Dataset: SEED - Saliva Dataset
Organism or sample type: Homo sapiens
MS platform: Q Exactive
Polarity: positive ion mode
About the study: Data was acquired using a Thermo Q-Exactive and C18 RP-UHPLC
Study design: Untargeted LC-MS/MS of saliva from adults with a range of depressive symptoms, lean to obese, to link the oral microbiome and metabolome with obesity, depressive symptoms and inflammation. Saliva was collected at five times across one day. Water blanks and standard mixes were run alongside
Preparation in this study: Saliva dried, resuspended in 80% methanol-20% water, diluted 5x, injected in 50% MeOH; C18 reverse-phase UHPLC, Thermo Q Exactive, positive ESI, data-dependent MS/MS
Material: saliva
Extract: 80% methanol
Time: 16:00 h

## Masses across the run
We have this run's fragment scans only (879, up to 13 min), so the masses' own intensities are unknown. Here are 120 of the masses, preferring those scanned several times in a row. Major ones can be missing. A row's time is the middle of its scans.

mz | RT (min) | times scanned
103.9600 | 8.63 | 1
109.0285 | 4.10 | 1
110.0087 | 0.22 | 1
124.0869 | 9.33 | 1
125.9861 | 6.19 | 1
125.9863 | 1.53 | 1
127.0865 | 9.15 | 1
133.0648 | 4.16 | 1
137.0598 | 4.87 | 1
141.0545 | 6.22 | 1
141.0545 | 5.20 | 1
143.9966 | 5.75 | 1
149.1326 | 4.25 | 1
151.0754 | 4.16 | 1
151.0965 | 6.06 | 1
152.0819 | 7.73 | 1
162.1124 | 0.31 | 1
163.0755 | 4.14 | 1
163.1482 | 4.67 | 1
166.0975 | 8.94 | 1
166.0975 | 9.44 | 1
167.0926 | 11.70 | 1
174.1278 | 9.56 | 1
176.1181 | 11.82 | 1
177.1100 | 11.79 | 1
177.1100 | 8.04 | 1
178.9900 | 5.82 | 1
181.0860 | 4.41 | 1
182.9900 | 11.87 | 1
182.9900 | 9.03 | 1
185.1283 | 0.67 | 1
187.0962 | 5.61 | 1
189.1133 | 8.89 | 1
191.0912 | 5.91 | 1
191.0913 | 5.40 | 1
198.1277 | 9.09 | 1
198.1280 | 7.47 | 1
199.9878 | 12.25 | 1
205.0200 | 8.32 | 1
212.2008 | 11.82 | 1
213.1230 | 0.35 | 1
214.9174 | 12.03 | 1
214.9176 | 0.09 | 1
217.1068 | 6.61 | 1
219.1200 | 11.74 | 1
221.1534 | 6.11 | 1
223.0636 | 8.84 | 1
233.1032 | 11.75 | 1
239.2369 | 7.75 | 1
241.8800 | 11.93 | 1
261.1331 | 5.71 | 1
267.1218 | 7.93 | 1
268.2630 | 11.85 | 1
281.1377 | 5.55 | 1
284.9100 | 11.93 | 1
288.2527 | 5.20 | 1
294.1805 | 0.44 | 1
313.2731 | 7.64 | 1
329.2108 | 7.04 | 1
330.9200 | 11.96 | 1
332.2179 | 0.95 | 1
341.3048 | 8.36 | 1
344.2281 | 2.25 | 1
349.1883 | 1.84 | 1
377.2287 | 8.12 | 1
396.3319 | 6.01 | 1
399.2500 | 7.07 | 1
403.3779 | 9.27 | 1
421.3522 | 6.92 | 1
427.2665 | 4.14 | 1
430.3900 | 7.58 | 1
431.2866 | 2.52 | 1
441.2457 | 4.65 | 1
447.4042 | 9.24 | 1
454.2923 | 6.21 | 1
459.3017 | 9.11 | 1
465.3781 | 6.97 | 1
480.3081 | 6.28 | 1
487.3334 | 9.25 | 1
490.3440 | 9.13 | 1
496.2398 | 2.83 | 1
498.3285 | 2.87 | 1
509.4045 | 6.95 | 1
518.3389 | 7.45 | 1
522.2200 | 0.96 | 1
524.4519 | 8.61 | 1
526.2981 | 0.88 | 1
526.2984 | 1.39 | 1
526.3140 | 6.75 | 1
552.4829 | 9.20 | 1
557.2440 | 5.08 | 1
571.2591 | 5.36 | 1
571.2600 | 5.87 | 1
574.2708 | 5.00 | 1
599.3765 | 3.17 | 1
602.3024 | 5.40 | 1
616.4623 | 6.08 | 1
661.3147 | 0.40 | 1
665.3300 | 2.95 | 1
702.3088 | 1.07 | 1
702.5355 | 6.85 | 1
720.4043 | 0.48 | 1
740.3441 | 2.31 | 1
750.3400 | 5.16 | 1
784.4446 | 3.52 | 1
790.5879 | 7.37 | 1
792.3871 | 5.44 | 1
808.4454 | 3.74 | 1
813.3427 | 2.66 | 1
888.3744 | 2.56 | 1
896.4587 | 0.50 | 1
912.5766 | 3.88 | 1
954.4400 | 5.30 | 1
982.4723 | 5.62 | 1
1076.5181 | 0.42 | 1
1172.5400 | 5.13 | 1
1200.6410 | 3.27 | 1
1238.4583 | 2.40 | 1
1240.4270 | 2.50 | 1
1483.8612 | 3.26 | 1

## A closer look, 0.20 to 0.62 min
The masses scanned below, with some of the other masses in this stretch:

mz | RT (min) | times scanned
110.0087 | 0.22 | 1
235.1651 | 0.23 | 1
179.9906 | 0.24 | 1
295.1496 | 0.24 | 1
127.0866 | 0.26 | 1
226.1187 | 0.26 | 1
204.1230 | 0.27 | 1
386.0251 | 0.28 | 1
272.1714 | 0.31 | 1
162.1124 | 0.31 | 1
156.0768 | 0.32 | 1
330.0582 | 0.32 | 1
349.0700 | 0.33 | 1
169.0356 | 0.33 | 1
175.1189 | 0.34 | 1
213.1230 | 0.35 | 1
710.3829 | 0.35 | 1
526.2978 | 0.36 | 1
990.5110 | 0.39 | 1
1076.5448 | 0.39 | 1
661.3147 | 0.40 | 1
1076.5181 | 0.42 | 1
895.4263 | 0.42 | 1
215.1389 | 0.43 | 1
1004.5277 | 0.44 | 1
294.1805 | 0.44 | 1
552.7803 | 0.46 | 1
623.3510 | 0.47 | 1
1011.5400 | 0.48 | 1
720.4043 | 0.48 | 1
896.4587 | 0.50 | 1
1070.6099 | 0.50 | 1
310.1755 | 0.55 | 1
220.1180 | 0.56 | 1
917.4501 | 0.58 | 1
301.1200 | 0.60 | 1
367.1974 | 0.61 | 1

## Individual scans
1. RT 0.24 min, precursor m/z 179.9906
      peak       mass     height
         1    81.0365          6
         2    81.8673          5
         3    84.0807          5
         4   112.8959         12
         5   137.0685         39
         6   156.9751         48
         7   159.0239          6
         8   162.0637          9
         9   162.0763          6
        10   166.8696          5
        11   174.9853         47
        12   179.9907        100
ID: Likely inorganic or metal-containing ion.

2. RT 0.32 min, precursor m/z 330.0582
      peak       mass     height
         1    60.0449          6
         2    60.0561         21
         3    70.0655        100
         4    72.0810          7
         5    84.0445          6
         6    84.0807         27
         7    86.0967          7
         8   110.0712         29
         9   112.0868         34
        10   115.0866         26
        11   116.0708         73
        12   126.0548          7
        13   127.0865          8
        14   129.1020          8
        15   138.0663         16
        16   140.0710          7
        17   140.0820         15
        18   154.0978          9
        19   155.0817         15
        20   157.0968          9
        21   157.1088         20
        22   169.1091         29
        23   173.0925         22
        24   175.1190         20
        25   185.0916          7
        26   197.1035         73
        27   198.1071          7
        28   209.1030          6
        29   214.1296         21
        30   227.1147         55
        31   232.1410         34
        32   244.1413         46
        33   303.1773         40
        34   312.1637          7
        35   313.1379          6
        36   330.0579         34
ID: Small ions: 155.0817 C7H11N2O2+, 140.0710 C7H10NO2+, 138.0663 C6H8N3O+, 127.0865 C6H11N2O+, 116.0708 C5H10NO2+, 115.0866 C5H11N2O+, 112.0868 C5H10N3+, 110.0712 C5H8N3+, 86.0967 C5H12N+, 84.0807 C5H10N+, 84.0445 C4H6NO+, 72.0810 C4H10N+, 70.0655 C4H8N+, 60.0449 C2H6NO+. Possible markers: 110.0712 (histidine immonium), 84.0807 (lysine or pipecolate immonium), 70.0655 (proline immonium).

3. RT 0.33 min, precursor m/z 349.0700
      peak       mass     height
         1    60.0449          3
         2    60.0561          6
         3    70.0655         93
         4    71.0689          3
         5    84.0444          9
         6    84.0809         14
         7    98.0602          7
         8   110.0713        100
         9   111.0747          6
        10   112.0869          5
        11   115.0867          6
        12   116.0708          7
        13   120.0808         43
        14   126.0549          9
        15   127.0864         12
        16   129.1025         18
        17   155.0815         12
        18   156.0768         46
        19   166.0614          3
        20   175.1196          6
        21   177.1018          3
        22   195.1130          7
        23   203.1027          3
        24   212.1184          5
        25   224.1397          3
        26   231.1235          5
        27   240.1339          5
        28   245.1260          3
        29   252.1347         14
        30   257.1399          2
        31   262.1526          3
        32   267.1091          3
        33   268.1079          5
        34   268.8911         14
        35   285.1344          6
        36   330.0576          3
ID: Small ions: 156.0768 C6H10N3O2+, 155.0815 C7H11N2O2+, 129.1025 C6H13N2O+, 126.0549 C6H8NO2+, 120.0808 C8H10N+, 116.0708 C5H10NO2+, 115.0867 C5H11N2O+, 112.0869 C5H10N3+, 110.0713 C5H8N3+, 98.0602 C5H8NO+, 84.0809 C5H10N+, 84.0444 C4H6NO+, 70.0655 C4H8N+. Possible markers: 120.0808 (phenylalanine immonium), 110.0713 (histidine immonium), 70.0655 (proline immonium). Tentative formulas, best first: C15H14ClN4O4+ 0.14.

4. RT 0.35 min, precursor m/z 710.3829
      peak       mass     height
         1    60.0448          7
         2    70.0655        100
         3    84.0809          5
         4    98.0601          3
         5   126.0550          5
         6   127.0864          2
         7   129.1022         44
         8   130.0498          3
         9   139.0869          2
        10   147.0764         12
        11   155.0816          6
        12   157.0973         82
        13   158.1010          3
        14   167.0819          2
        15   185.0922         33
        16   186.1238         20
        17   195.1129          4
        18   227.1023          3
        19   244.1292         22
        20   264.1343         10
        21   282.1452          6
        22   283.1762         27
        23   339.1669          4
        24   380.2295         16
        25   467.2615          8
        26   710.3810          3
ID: C31H52N9O10+; most likely C31H51N9O10 as [M+H]+. No structure assigned. Likely class: Polypeptides.
Possible structures for C31H51N9O10 [M+H]+ (probability):
NCCCCC(NC(=O)CNC(=O)C1CCCN1C(=O)C1CCCN1C(=O)C(N)CO)C(=O)N1CCCC1C(=O)NC(CCC(N)=O)C(=O)O (in silico) 0.13
not listed 0.87
Peak assignments:
60.0448 C2H6NO+
70.0655 C4H8N+
84.0809 C5H10N+
126.0550 C6H8NO2+
129.1022 C6H13N2O+
147.0764 C5H11N2O3+
155.0816 C7H11N2O2+
157.0973 C7H13N2O2+
185.0922 C8H13N2O3+
186.1238 C8H16N3O2+
195.1129 C10H15N2O2+
244.1292 C10H18N3O4+
264.1343 C13H18N3O3+
710.3810 C31H52N9O10+ (precursor)

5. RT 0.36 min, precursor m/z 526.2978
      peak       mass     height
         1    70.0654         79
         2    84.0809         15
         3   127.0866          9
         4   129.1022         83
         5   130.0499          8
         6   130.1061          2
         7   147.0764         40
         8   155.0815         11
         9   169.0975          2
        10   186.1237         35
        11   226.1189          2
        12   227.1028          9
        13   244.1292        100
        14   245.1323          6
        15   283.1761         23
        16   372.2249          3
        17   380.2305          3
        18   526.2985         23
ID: C23H40N7O7+; most likely C23H39N7O7 as [M+H]+. No structure assigned. Likely class: Polypeptides.
Possible structures for C23H39N7O7 [M+H]+ (probability):
NCCCCC(NC(=O)CNC(=O)C1CCCN1)C(=O)N1CCCC1C(=O)NC(CCC(N)=O)C(=O)O (in silico) 0.17
NCCCCC(NC(=O)C1CCCN1C(=O)CN)C(=O)N1CCCC1C(=O)NC(CCC(N)=O)C(=O)O (in silico) 0.03
not listed 0.80
Peak assignments:
70.0654 C4H8N+
84.0809 C5H10N+
127.0866 C6H11N2O+
129.1022 C6H13N2O+
130.0499 C5H8NO3+
147.0764 C5H11N2O3+
155.0815 C7H11N2O2+
186.1237 C8H16N3O2+
227.1028 C10H15N2O4+
244.1292 C10H18N3O4+
526.2985 C23H40N7O7+ (precursor)

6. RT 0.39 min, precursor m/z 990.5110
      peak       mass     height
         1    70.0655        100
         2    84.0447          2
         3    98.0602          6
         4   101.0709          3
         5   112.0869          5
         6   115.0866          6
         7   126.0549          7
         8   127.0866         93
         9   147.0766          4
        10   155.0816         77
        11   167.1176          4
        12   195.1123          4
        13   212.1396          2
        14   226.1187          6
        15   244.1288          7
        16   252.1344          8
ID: Composition C42H68N15O13+; not identified further.
Peak assignments:
70.0655 C4H8N+
98.0602 C5H8NO+
112.0869 C5H10N3+
115.0866 C5H11N2O+
126.0549 C6H8NO2+
127.0866 C6H11N2O+
147.0766 C5H11N2O3+
155.0816 C7H11N2O2+
195.1123 C10H15N2O2+
226.1187 C10H16N3O3+
244.1288 C10H18N3O4+
252.1344 C12H18N3O3+

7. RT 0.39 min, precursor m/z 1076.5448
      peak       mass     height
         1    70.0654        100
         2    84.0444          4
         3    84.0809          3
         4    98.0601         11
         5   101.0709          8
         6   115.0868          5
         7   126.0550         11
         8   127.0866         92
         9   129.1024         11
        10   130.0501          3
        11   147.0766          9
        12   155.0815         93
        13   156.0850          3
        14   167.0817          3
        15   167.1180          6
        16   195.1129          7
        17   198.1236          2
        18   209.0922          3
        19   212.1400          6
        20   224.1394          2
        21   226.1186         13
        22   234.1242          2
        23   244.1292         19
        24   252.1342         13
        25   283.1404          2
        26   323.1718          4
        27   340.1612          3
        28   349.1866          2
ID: Small ions: 167.1180 C9H15N2O+, 155.0815 C7H11N2O2+, 147.0766 C5H11N2O3+, 129.1024 C6H13N2O+, 127.0866 C6H11N2O+, 126.0550 C6H8NO2+, 115.0868 C5H11N2O+, 101.0709 C4H9N2O+, 98.0601 C5H8NO+, 70.0654 C4H8N+. Possible markers: 70.0654 (proline immonium).

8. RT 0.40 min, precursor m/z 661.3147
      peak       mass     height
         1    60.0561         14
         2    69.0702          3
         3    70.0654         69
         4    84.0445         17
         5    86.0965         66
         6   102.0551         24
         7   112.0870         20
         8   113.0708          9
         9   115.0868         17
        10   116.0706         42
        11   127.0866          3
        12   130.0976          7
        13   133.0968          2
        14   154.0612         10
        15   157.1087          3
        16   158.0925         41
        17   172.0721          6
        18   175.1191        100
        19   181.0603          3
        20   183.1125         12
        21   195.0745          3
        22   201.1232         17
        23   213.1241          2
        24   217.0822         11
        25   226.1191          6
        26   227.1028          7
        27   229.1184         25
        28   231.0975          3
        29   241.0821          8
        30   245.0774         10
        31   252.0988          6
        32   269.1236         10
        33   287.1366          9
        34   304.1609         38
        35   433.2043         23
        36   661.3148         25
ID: C26H45N8O12+; most likely C26H44N8O12 as [M+H]+. No structure assigned. Likely class: Polypeptides.
Peak assignments:
70.0654 C4H8N+
84.0445 C4H6NO+
86.0965 C5H12N+
102.0551 C4H8NO2+
112.0870 C5H10N3+
113.0708 C5H9N2O+
115.0868 C5H11N2O+
116.0706 C5H10NO2+
130.0976 C5H12N3O+
154.0612 C6H8N3O2+
158.0925 C6H12N3O2+
172.0721 C6H10N3O3+
175.1191 C6H15N4O2+
183.1125 C9H15N2O2+
201.1232 C9H17N2O3+
217.0822 C8H13N2O5+
226.1191 C10H16N3O3+
227.1028 C10H15N2O4+
229.1184 C10H17N2O4+
241.0821 C10H13N2O5+
287.1366 C12H15N8O+
304.1609 C11H22N5O5+
661.3148 C26H45N8O12+ (precursor)

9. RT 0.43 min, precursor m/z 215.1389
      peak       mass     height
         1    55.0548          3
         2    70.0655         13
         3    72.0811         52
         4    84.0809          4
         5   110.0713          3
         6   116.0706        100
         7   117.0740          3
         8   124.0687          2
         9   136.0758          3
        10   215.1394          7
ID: Neutral formula C10H18N2O3 ([M+H]+); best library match Valylproline, SMILES CC(C)C(N)C(=O)N1CCCC1C(=O)O. Class: Organic acids and derivatives / Carboxylic acids and derivatives.
Peak assignments:
55.0548 C4H7+
70.0655 C4H8N+ pyrrolinium (proline/pyrrolidine immonium)
72.0811 C4H10N+ valine immonium
84.0809 C5H10N+
116.0706 C5H10NO2+ loss of C5H9NO
215.1394 C10H19N2O3+ (precursor)

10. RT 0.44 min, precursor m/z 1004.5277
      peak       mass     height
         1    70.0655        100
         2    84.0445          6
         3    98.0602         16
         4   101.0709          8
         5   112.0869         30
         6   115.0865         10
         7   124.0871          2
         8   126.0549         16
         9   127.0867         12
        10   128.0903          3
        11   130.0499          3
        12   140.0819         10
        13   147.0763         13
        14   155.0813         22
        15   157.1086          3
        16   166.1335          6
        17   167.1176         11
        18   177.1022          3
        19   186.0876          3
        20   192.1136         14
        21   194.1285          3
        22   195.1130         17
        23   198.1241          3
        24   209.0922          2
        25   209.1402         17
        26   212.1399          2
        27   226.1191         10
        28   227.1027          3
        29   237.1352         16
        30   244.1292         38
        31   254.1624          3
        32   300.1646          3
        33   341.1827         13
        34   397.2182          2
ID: Small ions: 166.1335 C9H16N3+, 147.0763 C5H11N2O3+, 140.0819 C6H10N3O+, 127.0867 C6H11N2O+, 115.0865 C5H11N2O+, 112.0869 C5H10N3+, 101.0709 C4H9N2O+, 98.0602 C5H8NO+, 84.0445 C4H6NO+, 70.0655 C4H8N+. Possible markers: 70.0655 (proline immonium).

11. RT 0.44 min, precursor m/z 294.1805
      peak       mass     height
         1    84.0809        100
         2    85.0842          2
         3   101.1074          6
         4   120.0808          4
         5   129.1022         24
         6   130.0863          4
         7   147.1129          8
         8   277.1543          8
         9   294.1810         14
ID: Tentatively Lysylphenylalanine, NCCCCC(N)C(=O)NC(Cc1ccccc1)C(=O)O or a related isomer (C15H23N3O3, [M+H]+). Likely class: Carboxylic acids and derivatives.
Peak assignments:
84.0809 C5H10N+
101.1074 C5H13N2+
129.1022 C6H13N2O+
147.1129 C6H15N2O2+
277.1543 C15H21N2O3+ loss of NH3
294.1810 C15H24N3O3+ (precursor)

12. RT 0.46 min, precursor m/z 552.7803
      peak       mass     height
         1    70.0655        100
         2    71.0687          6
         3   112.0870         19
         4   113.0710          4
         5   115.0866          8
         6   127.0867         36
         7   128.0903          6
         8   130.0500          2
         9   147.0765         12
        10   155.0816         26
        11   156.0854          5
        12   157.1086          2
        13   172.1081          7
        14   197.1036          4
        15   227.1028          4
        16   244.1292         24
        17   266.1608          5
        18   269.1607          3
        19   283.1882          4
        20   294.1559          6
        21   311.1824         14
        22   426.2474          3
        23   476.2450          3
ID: Small ions: 172.1081 C7H14N3O2+, 155.0816 C7H11N2O2+, 147.0765 C5H11N2O3+, 127.0867 C6H11N2O+, 115.0866 C5H11N2O+, 112.0870 C5H10N3+, 70.0655 C4H8N+. Possible markers: 70.0655 (proline immonium).

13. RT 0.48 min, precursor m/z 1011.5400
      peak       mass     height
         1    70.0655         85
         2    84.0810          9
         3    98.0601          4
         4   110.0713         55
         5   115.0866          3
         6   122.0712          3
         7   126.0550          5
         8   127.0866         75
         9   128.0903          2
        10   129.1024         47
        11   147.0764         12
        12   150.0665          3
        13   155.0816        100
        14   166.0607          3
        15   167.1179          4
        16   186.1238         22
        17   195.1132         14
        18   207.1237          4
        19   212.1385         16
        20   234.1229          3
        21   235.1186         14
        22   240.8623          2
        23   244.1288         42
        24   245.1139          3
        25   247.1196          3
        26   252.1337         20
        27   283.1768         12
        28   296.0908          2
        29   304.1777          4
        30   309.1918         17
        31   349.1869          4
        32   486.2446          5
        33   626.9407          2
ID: Small ions: 155.0816 C7H11N2O2+, 147.0764 C5H11N2O3+, 129.1024 C6H13N2O+, 127.0866 C6H11N2O+, 110.0713 C5H8N3+, 84.0810 C5H10N+, 70.0655 C4H8N+. Possible markers: 110.0713 (histidine immonium), 70.0655 (proline immonium).

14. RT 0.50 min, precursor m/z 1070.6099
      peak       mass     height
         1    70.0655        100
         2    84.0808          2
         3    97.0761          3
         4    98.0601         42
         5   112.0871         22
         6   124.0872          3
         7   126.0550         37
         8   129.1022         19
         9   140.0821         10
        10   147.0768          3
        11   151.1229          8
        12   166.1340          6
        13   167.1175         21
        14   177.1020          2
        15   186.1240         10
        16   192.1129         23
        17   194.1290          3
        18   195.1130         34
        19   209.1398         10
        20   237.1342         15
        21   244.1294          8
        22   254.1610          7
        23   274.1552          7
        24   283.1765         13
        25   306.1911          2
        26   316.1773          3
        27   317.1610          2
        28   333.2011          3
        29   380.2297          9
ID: Small ions: 166.1340 C9H16N3+, 151.1229 C9H15N2+, 129.1022 C6H13N2O+, 126.0550 C6H8NO2+, 112.0871 C5H10N3+, 98.0601 C5H8NO+, 70.0655 C4H8N+. Possible markers: 70.0655 (proline immonium).

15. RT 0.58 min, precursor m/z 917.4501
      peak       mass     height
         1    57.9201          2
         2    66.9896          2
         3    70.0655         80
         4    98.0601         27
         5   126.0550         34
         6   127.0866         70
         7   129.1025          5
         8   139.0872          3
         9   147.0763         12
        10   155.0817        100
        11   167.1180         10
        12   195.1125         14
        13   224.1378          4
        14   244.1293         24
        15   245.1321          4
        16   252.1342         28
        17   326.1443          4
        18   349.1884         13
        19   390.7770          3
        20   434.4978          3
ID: Best ion formula, uncertain: C40H61N12O13+. Likely class: Polypeptides.
Peak assignments:
70.0655 C4H8N+
98.0601 C5H8NO+
126.0550 C6H8NO2+
127.0866 C6H11N2O+
129.1025 C6H13N2O+
147.0763 C5H11N2O3+
155.0817 C7H11N2O2+
167.1180 C9H15N2O+
195.1125 C10H15N2O2+
244.1293 C10H18N3O4+
252.1342 C12H18N3O3+
326.1443 C12H24NO9+

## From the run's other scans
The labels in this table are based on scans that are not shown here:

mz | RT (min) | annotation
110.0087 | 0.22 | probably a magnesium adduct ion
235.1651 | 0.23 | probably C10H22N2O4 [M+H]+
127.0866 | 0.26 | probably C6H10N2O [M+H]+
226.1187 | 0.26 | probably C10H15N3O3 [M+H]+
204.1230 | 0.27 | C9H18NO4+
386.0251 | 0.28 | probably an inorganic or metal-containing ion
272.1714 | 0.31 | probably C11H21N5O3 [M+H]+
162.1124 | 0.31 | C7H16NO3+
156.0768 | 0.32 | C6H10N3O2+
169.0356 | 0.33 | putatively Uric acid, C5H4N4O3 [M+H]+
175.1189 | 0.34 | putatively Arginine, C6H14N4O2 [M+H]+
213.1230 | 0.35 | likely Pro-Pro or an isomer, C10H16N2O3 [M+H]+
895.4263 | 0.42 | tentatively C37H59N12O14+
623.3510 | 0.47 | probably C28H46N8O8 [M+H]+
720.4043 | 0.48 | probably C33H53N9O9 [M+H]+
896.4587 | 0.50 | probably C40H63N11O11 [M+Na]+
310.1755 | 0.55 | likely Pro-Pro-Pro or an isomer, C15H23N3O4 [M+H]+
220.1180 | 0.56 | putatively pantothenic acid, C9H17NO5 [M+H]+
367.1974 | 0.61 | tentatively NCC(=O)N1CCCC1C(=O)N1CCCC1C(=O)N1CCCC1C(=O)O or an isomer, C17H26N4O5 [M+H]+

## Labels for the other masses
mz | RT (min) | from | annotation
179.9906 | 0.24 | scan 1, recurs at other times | probably an inorganic or metal-containing ion (perhaps background, or a peak's tail)
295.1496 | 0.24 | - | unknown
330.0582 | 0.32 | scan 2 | unknown
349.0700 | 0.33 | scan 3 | unknown
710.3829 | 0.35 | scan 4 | probably C31H51N9O10 [M+H]+
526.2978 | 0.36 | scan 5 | probably C23H39N7O7 [M+H]+
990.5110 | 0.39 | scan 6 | C42H68N15O13+
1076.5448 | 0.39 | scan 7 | unknown
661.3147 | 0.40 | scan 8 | probably C26H44N8O12 [M+H]+
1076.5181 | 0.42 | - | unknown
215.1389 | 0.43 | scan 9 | putatively Valylproline, C10H18N2O3 [M+H]+
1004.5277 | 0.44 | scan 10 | unknown
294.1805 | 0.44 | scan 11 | tentatively Lysylphenylalanine or an isomer, C15H23N3O3 [M+H]+
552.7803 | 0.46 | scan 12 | unknown
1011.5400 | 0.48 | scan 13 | unknown
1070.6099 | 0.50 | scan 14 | unknown
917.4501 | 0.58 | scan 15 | tentatively C40H61N12O13+
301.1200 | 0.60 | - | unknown